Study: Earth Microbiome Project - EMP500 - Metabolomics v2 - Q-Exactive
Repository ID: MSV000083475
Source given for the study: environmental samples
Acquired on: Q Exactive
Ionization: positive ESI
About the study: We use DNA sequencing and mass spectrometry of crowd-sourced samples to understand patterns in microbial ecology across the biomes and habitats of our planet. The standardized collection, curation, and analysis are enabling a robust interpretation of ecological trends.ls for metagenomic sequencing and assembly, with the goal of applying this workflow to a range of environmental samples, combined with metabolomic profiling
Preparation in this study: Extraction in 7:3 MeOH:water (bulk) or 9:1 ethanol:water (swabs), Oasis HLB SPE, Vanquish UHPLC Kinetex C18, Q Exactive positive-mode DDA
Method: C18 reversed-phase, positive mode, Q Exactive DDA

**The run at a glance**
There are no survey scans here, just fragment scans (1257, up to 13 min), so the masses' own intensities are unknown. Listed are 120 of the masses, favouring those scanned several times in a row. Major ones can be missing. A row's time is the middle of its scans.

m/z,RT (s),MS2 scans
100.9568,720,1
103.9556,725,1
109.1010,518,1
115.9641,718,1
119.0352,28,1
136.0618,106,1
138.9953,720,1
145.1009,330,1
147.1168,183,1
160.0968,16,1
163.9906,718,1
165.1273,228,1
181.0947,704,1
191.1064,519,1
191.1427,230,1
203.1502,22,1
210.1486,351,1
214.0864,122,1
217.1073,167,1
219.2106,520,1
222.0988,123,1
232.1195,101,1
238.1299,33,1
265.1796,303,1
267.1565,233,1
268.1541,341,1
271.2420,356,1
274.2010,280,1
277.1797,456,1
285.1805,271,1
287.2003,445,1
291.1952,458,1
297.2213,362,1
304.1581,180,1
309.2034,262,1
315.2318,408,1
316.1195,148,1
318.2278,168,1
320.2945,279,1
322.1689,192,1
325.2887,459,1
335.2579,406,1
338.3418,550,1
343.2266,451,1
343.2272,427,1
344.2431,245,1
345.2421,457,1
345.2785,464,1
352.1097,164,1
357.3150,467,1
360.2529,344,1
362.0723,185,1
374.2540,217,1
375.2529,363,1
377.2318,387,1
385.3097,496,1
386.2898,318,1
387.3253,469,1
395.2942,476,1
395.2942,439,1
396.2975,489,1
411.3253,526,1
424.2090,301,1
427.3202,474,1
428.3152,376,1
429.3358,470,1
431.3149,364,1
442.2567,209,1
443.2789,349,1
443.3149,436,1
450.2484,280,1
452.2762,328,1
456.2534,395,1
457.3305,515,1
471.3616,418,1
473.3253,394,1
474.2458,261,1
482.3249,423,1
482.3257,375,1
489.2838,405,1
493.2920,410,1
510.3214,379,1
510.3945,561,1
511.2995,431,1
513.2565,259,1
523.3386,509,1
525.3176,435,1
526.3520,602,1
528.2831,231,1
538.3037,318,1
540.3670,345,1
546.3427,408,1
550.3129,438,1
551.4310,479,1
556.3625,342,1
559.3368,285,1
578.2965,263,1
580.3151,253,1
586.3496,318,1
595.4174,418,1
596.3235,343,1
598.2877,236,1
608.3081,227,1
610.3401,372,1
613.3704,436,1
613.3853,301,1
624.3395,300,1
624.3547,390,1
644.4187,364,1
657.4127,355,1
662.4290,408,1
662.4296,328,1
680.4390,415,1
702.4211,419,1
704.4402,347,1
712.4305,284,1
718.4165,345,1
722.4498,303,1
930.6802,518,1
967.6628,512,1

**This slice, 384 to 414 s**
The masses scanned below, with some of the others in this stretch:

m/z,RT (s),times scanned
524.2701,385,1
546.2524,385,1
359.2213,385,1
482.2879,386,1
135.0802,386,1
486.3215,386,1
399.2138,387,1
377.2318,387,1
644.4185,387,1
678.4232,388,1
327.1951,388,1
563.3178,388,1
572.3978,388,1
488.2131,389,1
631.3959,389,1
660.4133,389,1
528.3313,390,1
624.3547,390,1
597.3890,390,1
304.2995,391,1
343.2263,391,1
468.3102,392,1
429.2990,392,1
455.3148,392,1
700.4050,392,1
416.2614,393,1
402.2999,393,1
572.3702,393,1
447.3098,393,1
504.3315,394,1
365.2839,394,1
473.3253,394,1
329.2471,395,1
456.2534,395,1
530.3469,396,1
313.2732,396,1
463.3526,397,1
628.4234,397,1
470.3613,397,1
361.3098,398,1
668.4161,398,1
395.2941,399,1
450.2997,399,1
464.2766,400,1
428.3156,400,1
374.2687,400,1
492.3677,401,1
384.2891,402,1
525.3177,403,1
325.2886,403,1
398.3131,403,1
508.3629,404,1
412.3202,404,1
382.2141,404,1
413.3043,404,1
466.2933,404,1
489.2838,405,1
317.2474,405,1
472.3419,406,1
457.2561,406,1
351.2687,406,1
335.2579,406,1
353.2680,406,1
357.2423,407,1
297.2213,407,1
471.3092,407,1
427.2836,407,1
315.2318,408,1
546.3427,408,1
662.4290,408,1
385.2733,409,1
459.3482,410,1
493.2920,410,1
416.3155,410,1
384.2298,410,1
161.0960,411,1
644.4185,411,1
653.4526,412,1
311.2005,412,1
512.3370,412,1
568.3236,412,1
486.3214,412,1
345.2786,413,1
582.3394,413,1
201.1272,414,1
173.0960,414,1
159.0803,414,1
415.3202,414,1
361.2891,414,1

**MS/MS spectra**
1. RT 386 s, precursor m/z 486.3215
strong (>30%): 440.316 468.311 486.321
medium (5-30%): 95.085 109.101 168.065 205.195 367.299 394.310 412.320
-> The ion is C29H44NO5+.
Peak formulas, by exact mass:
  95.085: C7H11+
  109.101: C8H13+
  168.065: C8H10NO3+
  205.195: C15H25+
  367.299: C26H39O+
  394.310: C27H40NO+
  412.320: C27H42NO2+
  440.316: C28H42NO3+
  468.311: C29H42NO4+
  486.321: C29H44NO5+ (precursor)

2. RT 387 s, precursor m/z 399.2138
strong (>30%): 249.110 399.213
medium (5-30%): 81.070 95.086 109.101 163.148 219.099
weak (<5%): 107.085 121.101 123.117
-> Ion C22H32NaO5+, likely [M+Na]+ of C22H32O5; structure open.
Peak formulas, by exact mass:
  81.070: C6H9+
  95.086: C7H11+
  107.085: C8H11+
  109.101: C8H13+
  163.148: C12H19+
  219.099: C11H16NaO3+
  249.110: C12H18NaO4+
  399.213: C22H32NaO5+ (precursor)

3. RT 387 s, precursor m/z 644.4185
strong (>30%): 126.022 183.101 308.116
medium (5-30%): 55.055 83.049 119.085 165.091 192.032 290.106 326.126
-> Ion formula probably C34H62NO8S+. Another ion of the same compound would help confirm this.
Peak formulas, by exact mass:
  55.055: C4H7+
  83.049: C5H7O+
  119.085: C9H11+
  126.022: C2H8NO3S+
  165.091: C10H13O2+
  183.101: C10H15O3+
  192.032: C6H10NO4S+
  290.106: C12H20NO5S+
  308.116: C12H22NO6S+
  326.126: C12H24NO7S+

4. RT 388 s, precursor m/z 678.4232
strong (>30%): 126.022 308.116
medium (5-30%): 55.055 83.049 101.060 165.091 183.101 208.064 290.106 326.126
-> Ion formula probably C34H64NO10S+.
Peak formulas, by exact mass:
  55.055: C4H7+
  83.049: C5H7O+
  101.060: C5H9O2+
  126.022: C2H8NO3S+
  165.091: C10H13O2+
  183.101: C10H15O3+
  208.064: C7H14NO4S+
  290.106: C12H20NO5S+
  308.116: C12H22NO6S+
  326.126: C12H24NO7S+

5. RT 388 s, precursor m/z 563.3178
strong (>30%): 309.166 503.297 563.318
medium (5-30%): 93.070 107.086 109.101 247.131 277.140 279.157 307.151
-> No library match. No confident formula. Mass differences fit C2H4O2 to 503.297. Fragments with one fitting formula: 109.101 C8H13+, 107.086 C8H11+, 93.070 C7H9+.

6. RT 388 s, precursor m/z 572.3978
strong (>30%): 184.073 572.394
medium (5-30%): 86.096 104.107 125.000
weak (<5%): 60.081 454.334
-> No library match. No confident formula. Fragments with one fitting formula: 104.107 C5H14NO+, 86.096 C5H12N+.

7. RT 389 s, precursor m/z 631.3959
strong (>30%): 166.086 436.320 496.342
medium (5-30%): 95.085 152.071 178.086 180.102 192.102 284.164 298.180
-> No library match. Tentative formulas, best first: C35H55N2O8+ 0.17. Fragments with one fitting formula: 152.071 C8H10NO2+, 95.085 C7H11+.

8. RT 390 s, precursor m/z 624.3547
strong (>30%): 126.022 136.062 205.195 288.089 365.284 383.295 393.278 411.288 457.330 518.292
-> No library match. No confident formula. Fragments with one fitting formula: 136.062 C5H6N5+. Often a marker: 136.062 (protonated adenine); isomers are possible.

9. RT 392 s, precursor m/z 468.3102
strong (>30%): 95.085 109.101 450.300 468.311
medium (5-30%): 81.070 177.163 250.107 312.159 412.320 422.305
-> The ion is C29H42NO4+.
Peak formulas, by exact mass:
  81.070: C6H9+
  95.085: C7H11+
  109.101: C8H13+
  177.163: C13H21+
  250.107: C13H16NO4+
  312.159: C19H22NO3+
  412.320: C27H42NO2+
  422.305: C28H40NO2+
  450.300: C29H40NO3+
  468.311: C29H42NO4+ (precursor)

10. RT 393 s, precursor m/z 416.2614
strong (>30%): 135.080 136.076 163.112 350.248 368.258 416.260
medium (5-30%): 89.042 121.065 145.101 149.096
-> Ion formula probably C25H38NO2S+.
Peak formulas, by exact mass:
  89.042: C4H9S+
  121.065: C8H9O+
  135.080: C9H11O+
  136.076: C8H10NO+
  145.101: C11H13+
  149.096: C10H13O+
  163.112: C11H15O+
  350.248: C24H32NO+
  368.258: C24H34NO2+
  416.260: C25H38NO2S+ (precursor)

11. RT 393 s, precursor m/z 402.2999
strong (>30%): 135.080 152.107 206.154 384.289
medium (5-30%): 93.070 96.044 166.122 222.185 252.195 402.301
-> The ion is C25H40NO3+.
Peak formulas, by exact mass:
  93.070: C7H9+
  96.044: C5H6NO+
  135.080: C9H11O+
  152.107: C9H14NO+
  166.122: C10H16NO+
  206.154: C13H20NO+
  222.185: C14H24NO+
  252.195: C15H26NO2+
  384.289: C25H38NO2+
  402.301: C25H40NO3+ (precursor)

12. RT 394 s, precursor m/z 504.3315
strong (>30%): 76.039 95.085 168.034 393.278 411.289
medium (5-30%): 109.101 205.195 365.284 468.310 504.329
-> The ion is C29H46NO6+.
Peak formulas, by exact mass:
  76.039: C2H6NO2+
  95.085: C7H11+
  109.101: C8H13+
  205.195: C15H25+
  365.284: C26H37O+
  393.278: C27H37O2+
  411.289: C27H39O3+
  468.310: C29H42NO4+
  504.329: C29H46NO6+ (precursor)

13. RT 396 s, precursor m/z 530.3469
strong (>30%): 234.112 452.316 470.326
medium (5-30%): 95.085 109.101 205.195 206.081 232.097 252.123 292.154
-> Ion C31H48NO6+, likely [M+H]+ of C31H47NO6; structure open.
Peak formulas, by exact mass:
  95.085: C7H11+
  109.101: C8H13+
  205.195: C15H25+
  206.081: C11H12NO3+
  232.097: C13H14NO3+
  234.112: C13H16NO3+
  252.123: C13H18NO4+
  292.154: C16H22NO4+
  452.316: C29H42NO3+
  470.326: C29H44NO4+

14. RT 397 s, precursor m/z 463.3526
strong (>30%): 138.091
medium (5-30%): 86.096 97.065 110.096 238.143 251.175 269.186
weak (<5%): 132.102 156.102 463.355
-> The ion is C27H47N2O4+. Class: Peptidomimetics.
Peak formulas, by exact mass:
  86.096: C5H12N+
  97.065: C6H9O+
  110.096: C7H12N+
  132.102: C6H14NO2+
  138.091: C8H12NO+
  156.102: C8H14NO2+
  238.143: C13H20NO3+
  251.175: C14H23N2O2+
  269.186: C14H25N2O3+
  463.355: C27H47N2O4+ (precursor)

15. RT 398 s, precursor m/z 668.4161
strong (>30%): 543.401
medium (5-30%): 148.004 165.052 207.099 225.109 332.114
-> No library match. Tentative formulas, best first: C34H63NNaO8S+ 0.09.

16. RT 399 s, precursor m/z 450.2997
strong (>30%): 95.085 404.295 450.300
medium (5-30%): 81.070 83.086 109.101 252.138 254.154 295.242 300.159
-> The ion is C29H40NO3+.
Peak formulas, by exact mass:
  81.070: C6H9+
  83.086: C6H11+
  95.085: C7H11+
  109.101: C8H13+
  252.138: C17H18NO+
  254.154: C17H20NO+
  295.242: C22H31+
  300.159: C18H22NO3+
  404.295: C28H38NO+
  450.300: C29H40NO3+ (precursor)

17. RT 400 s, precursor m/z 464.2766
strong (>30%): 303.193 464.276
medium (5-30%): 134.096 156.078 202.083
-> Ion formula probably C27H39NNaO4+.
Peak formulas, by exact mass:
  134.096: C9H12N+
  156.078: C9H11NNa+
  202.083: C10H13NNaO2+
  303.193: C17H28NaO3+
  464.276: C27H39NNaO4+ (precursor)

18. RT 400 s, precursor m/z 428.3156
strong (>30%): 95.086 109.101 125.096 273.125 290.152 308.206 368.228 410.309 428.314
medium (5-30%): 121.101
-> The ion is C27H42NO3+. This scan alone may not settle the call.
Peak formulas, by exact mass:
  95.086: C7H11+
  109.101: C8H13+
  125.096: C8H13O+
  428.314: C27H42NO3+ (precursor)

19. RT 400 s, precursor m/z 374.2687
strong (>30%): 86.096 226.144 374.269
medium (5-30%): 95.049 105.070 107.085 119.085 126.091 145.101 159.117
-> Ion C23H36NO3+, likely [M+H]+ of C23H35NO3; structure open.
Peak formulas, by exact mass:
  86.096: C5H12N+
  95.049: C6H7O+
  105.070: C8H9+
  107.085: C8H11+
  119.085: C9H11+
  126.091: C7H12NO+
  145.101: C11H13+
  159.117: C12H15+
  226.144: C12H20NO3+
  374.269: C23H36NO3+ (precursor)

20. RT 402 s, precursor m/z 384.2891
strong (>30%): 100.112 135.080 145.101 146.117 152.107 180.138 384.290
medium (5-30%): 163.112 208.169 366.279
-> The ion is C25H38NO2+.
Peak formulas, by exact mass:
  100.112: C6H14N+
  135.080: C9H11O+
  145.101: C11H13+
  146.117: C7H16NO2+
  152.107: C9H14NO+
  163.112: C11H15O+
  180.138: C11H18NO+
  208.169: C13H22NO+
  366.279: C25H36NO+
  384.290: C25H38NO2+ (precursor)

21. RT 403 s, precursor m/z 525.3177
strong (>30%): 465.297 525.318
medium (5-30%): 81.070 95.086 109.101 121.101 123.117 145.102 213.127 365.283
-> Ion C30H46NaO6+, likely [M+Na]+ of C30H46O6; structure open.
Ranked candidates for C30H46O6 [M+Na]+:
  CC(=O)OC1CC2C3(C)CCC4C(C)(C)CCCC4(C)C3CC(OC(C)=O)C2(C)C(C=O)C1C(C)=O 0.16
  something else 0.84
Peak formulas, by exact mass:
  81.070: C6H9+
  95.086: C7H11+
  109.101: C8H13+
  145.102: C11H13+
  213.127: C15H17O+
  365.283: C26H37O+
  465.297: C28H42NaO4+
  525.318: C30H46NaO6+ (precursor)

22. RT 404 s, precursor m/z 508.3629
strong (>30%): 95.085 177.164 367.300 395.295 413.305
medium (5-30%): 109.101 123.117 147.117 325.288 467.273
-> Ion C29H50NO6+, likely [M+NH4]+ of C29H46O6; structure open.
Peak formulas, by exact mass:
  95.085: C7H11+
  109.101: C8H13+
  147.117: C11H15+
  177.164: C13H21+
  325.288: C24H37+
  367.300: C26H39O+
  395.295: C27H39O2+
  413.305: C27H41O3+

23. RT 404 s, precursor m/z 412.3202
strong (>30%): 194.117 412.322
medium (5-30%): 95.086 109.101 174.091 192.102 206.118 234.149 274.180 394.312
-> Ion formula probably C27H42NO2+.
Peak formulas, by exact mass:
  95.086: C7H11+
  109.101: C8H13+
  174.091: C11H12NO+
  192.102: C11H14NO2+
  194.117: C11H16NO2+
  206.118: C12H16NO2+
  234.149: C14H20NO2+
  274.180: C17H24NO2+
  412.322: C27H42NO2+ (precursor)

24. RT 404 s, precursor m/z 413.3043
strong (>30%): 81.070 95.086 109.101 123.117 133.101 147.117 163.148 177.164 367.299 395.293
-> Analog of Betulonic acid (C=C(C)C1CCC2(C(=O)O)CCC3(C)C(CCC4C5(C)CCC(=O)C(C)(C)C5CCC43C)C12); mass difference -42.0470, -C3H6. 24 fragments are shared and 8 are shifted. So [M+H]+ of C27H40O3. Treat the relationship as a lead only.
Peak formulas, by exact mass:
  81.070: C6H9+
  95.086: C7H11+
  109.101: C8H13+
  147.117: C11H15+
  163.148: C12H19+
  177.164: C13H21+
  367.299: C26H39O+
  395.293: C27H39O2+

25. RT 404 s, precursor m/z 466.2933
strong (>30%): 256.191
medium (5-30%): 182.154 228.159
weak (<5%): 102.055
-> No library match. Tentative formulas, best first: C29H40NO4+ 0.22.

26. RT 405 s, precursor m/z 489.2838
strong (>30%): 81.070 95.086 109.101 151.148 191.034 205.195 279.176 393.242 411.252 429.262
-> Ion formula probably C28H41O7+.
Peak formulas, by exact mass:
  81.070: C6H9+
  95.086: C7H11+
  109.101: C8H13+
  151.148: C11H19+
  191.034: C10H7O4+
  205.195: C15H25+
  393.242: C26H33O3+
  411.252: C26H35O4+
  429.262: C26H37O5+

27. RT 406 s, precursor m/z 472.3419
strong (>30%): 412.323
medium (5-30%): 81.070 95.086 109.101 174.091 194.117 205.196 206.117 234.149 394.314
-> The ion is C29H46NO4+.
Peak formulas, by exact mass:
  81.070: C6H9+
  95.086: C7H11+
  109.101: C8H13+
  174.091: C11H12NO+
  194.117: C11H16NO2+
  205.196: C15H25+
  206.117: C12H16NO2+
  234.149: C14H20NO2+

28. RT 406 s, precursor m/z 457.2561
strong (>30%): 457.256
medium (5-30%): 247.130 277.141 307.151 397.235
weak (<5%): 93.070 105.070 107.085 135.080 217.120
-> Ion C25H38NaO6+, likely [M+Na]+ of C25H38O6; structure open.
Peak formulas, by exact mass:
  93.070: C7H9+
  105.070: C8H9+
  107.085: C8H11+
  135.080: C9H11O+
  217.120: C12H18NaO2+
  247.130: C13H20NaO3+
  277.141: C14H22NaO4+
  307.151: C15H24NaO5+
  397.235: C23H34NaO4+
  457.256: C25H38NaO6+ (precursor)

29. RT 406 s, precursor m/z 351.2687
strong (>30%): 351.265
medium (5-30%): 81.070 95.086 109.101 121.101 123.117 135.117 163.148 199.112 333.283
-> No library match. No confident formula. Fragments with one fitting formula: 163.148 C12H19+, 109.101 C8H13+, 95.086 C7H11+, 81.070 C6H9+.

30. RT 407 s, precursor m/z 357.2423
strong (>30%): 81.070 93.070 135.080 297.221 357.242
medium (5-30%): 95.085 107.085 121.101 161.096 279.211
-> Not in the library, but it fragments like Pregnenolone acetate (CC(=O)OC1CCC2(C)C(=CCC3C2CCC2(C)C(C(C)=O)CCC32)C1) offset by -2.0157 = -H2. 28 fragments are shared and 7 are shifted. Likely C23H32O3, observed as [M+H]+. The formula is firmer than the structure.
Peak formulas, by exact mass:
  81.070: C6H9+
  93.070: C7H9+
  95.085: C7H11+
  107.085: C8H11+
  279.211: C21H27+
  297.221: C21H29O+
  357.242: C23H33O3+ (precursor)

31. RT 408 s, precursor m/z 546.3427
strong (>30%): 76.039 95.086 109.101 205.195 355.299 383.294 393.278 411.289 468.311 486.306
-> Ion C31H48NO7+, likely [M+H]+ of C31H47NO7; structure open.
Peak formulas, by exact mass:
  76.039: C2H6NO2+
  95.086: C7H11+
  109.101: C8H13+
  205.195: C15H25+
  355.299: C25H39O+
  383.294: C26H39O2+
  393.278: C27H37O2+
  411.289: C27H39O3+
  468.311: C29H42NO4+

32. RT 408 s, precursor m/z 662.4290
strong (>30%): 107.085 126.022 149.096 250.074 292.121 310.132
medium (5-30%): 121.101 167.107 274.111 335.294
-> Ion formula probably C34H64NO9S+.
Peak formulas, by exact mass:
  107.085: C8H11+
  126.022: C2H8NO3S+
  149.096: C10H13O+
  167.107: C10H15O2+
  250.074: C9H16NO5S+
  274.111: C12H20NO4S+
  292.121: C12H22NO5S+
  310.132: C12H24NO6S+
  335.294: C22H39O2+

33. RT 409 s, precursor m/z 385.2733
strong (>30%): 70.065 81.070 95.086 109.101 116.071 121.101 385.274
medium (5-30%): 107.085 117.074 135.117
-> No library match. No confident formula. Fragments with one fitting formula: 116.071 C5H10NO2+, 109.101 C8H13+, 107.085 C8H11+, 95.086 C7H11+, 81.070 C6H9+, 70.065 C4H8N+. Often a marker: 70.065 (proline immonium); isomers are possible.

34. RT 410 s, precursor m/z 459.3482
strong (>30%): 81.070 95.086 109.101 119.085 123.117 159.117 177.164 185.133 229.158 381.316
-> Ion C29H47O4+, likely [M+H]+ of C29H46O4; structure open.
Peak formulas, by exact mass:
  81.070: C6H9+
  95.086: C7H11+
  109.101: C8H13+
  119.085: C9H11+
  159.117: C12H15+
  177.164: C13H21+
  185.133: C14H17+
  229.158: C16H21O+
  381.316: C27H41O+

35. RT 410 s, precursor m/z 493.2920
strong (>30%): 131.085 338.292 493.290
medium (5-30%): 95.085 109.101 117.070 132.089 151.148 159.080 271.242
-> Ion C29H42NaO5+, likely [M+Na]+ of C29H42O5; structure open. Another ion of the same compound would help confirm this.
Peak formulas, by exact mass:
  95.085: C7H11+
  109.101: C8H13+
  117.070: C9H9+
  131.085: C10H11+
  151.148: C11H19+
  159.080: C11H11O+
  271.242: C20H31+
  493.290: C29H42NaO5+ (precursor)

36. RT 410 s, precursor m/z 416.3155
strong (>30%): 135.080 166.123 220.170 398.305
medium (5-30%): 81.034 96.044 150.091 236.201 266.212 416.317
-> The ion is C26H42NO3+. Class: Prenol lipids.
Peak formulas, by exact mass:
  81.034: C5H5O+
  96.044: C5H6NO+
  135.080: C9H11O+
  150.091: C9H12NO+
  166.123: C10H16NO+
  220.170: C14H22NO+
  236.201: C15H26NO+
  266.212: C16H28NO2+
  398.305: C26H40NO2+
  416.317: C26H42NO3+ (precursor)

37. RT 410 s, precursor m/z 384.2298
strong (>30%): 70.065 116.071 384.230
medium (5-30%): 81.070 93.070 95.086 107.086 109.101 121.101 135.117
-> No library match. Tentative formulas, best first: C20H35NO4P+ 0.22. Fragments with one fitting formula: 116.071 C5H10NO2+, 109.101 C8H13+, 107.086 C8H11+, 95.086 C7H11+, 93.070 C7H9+, 81.070 C6H9+, 70.065 C4H8N+. Often a marker: 70.065 (proline immonium); isomers are possible.

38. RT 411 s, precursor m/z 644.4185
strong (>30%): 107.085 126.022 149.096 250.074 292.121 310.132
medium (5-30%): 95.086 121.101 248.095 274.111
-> Ion formula probably C34H62NO8S+. Another ion of the same compound would help confirm this.
Peak formulas, by exact mass:
  95.086: C7H11+
  107.085: C8H11+
  126.022: C2H8NO3S+
  149.096: C10H13O+
  248.095: C10H18NO4S+
  250.074: C9H16NO5S+
  274.111: C12H20NO4S+
  292.121: C12H22NO5S+
  310.132: C12H24NO6S+

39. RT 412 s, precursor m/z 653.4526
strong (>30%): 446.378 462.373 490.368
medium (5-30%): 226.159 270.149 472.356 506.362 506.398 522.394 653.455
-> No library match. Tentative formulas, best first: C39H61N2O6+ 0.35.

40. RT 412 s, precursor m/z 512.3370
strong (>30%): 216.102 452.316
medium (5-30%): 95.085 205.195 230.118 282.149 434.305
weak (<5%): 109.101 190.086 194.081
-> The ion is C31H46NO5+.
Peak formulas, by exact mass:
  95.085: C7H11+
  109.101: C8H13+
  190.086: C11H12NO2+
  194.081: C10H12NO3+
  205.195: C15H25+
  216.102: C13H14NO2+
  230.118: C14H16NO2+
  282.149: C18H20NO2+
  434.305: C29H40NO2+
  452.316: C29H42NO3+

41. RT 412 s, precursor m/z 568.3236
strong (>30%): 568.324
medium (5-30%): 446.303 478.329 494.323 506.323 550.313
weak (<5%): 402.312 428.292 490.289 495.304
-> Comes out with scan 31, and the two masses fit one molecule, C31H47NO7, as [M+H]+ there and [M+Na]+ here. So this ion is probably C31H47NNaO7+.
Peak formulas, by exact mass:
  402.312: C27H41NNa+
  428.292: C28H39NNaO+
  446.303: C28H41NNaO2+
  478.329: C29H45NNaO3+
  490.289: C26H43NaO7+•
  494.323: C29H45NNaO4+
  506.323: C30H45NNaO4+
  550.313: C31H45NNaO6+
  568.324: C31H47NNaO7+ (precursor)

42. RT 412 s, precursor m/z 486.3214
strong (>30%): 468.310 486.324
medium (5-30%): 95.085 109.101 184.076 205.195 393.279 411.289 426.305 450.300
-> The ion is C29H44NO5+.
Peak formulas, by exact mass:
  95.085: C7H11+
  109.101: C8H13+
  184.076: C12H10NO+
  205.195: C15H25+
  393.279: C27H37O2+
  411.289: C27H39O3+
  450.300: C29H40NO3+
  468.310: C29H42NO4+
  486.324: C29H44NO5+ (precursor)

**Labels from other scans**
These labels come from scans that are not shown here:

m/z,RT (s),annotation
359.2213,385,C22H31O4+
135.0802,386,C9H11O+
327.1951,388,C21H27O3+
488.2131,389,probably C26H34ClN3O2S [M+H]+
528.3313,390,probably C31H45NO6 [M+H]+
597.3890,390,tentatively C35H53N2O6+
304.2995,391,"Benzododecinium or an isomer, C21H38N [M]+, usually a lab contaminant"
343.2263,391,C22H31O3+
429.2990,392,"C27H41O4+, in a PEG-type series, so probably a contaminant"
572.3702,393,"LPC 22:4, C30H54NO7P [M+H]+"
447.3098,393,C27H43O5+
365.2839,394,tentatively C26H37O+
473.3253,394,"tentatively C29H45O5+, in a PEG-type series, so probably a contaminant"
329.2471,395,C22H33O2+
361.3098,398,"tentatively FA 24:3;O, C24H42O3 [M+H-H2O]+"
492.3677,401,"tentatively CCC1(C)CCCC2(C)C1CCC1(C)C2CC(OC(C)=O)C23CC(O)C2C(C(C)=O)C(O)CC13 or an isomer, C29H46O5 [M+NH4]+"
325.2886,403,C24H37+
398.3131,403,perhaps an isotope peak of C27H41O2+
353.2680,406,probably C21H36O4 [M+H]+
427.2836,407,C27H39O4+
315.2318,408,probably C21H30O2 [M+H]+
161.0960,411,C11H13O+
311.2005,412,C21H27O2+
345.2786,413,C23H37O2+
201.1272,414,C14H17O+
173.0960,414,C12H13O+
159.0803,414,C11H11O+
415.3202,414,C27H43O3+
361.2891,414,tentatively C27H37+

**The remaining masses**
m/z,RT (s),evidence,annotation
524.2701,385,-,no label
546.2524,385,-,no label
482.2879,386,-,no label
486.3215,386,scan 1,C29H44NO5+
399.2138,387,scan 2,probably C22H32O5 [M+Na]+
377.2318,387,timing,probably [M+H]+ of the molecule that gives 399.2138 (C22H32O5)
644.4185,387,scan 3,tentatively C34H62NO8S+
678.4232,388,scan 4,tentatively C34H64NO10S+
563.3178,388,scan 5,no label
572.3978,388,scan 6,no label
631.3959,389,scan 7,no label
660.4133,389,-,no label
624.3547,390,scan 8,no label
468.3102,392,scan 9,C29H42NO4+
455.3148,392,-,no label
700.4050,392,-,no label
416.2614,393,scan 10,tentatively C25H38NO2S+
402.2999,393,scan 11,C25H40NO3+
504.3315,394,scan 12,C29H46NO6+
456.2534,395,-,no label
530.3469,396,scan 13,probably C31H47NO6 [M+H]+
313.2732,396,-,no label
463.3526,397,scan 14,C27H47N2O4+
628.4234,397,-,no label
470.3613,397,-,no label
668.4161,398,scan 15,no label
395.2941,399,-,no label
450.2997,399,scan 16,C29H40NO3+
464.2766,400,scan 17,tentatively C27H39NNaO4+
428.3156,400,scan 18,probably C27H42NO3+
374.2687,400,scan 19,probably C23H35NO3 [M+H]+
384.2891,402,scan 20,C25H38NO2+
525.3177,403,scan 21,probably C30H46O6 [M+Na]+
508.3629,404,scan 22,probably C29H46O6 [M+NH4]+
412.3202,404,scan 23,tentatively C27H42NO2+
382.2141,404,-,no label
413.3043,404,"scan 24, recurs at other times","probably C27H40O3 [M+H]+ (perhaps background, or a peak's tail)"
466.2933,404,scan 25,no label
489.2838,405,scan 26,tentatively C28H41O7+
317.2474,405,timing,probably [M+H-2H2O]+ of the molecule that gives 353.2680 (C21H36O4)
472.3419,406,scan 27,C29H46NO4+
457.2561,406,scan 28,probably C25H38O6 [M+Na]+
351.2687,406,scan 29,no label
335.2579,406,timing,probably [M+H-H2O]+ of the molecule that gives 353.2680 (C21H36O4)
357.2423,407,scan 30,probably C23H32O3 [M+H]+
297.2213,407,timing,probably [M+H-H2O]+ of the molecule that gives 315.2318 (C21H30O2)
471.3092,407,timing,probably [M+H]+ of the molecule that gives 493.2920 (C29H42O5)
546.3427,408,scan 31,probably C31H47NO7 [M+H]+
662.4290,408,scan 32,tentatively C34H64NO9S+
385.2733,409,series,"likely a PEG-type polymer or detergent, in a series with steps of C2H4O"
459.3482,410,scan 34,probably C29H46O4 [M+H]+
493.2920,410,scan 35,probably C29H42O5 [M+Na]+
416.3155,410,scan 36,C26H42NO3+
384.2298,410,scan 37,no label
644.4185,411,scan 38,tentatively C34H62NO8S+
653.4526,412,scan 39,no label
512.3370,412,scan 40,C31H46NO5+
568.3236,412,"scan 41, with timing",probably [M+Na]+ of the molecule that gives 546.3427 (C31H47NO7)
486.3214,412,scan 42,C29H44NO5+
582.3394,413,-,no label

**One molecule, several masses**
- At 387 s, 2 masses probably come from one molecule, C22H32O5: 399.2138 [M+Na]+ and 377.2318 [M+H]+.
- At 406 s, 3 masses probably come from one molecule, C21H36O4: 353.2680 [M+H]+, 335.2579 [M+H-H2O]+ and 317.2474 [M+H-2H2O]+.
- At 408 s, 2 masses probably come from one molecule, C21H30O2: 315.2318 [M+H]+ and 297.2213 [M+H-H2O]+.
- At 408 s, 2 masses probably come from one molecule, C31H47NO7: 546.3427 [M+H]+ and 568.3236 [M+Na]+.
- At 410 s, 2 masses probably come from one molecule, C29H42O5: 493.2920 [M+Na]+ and 471.3092 [M+H]+.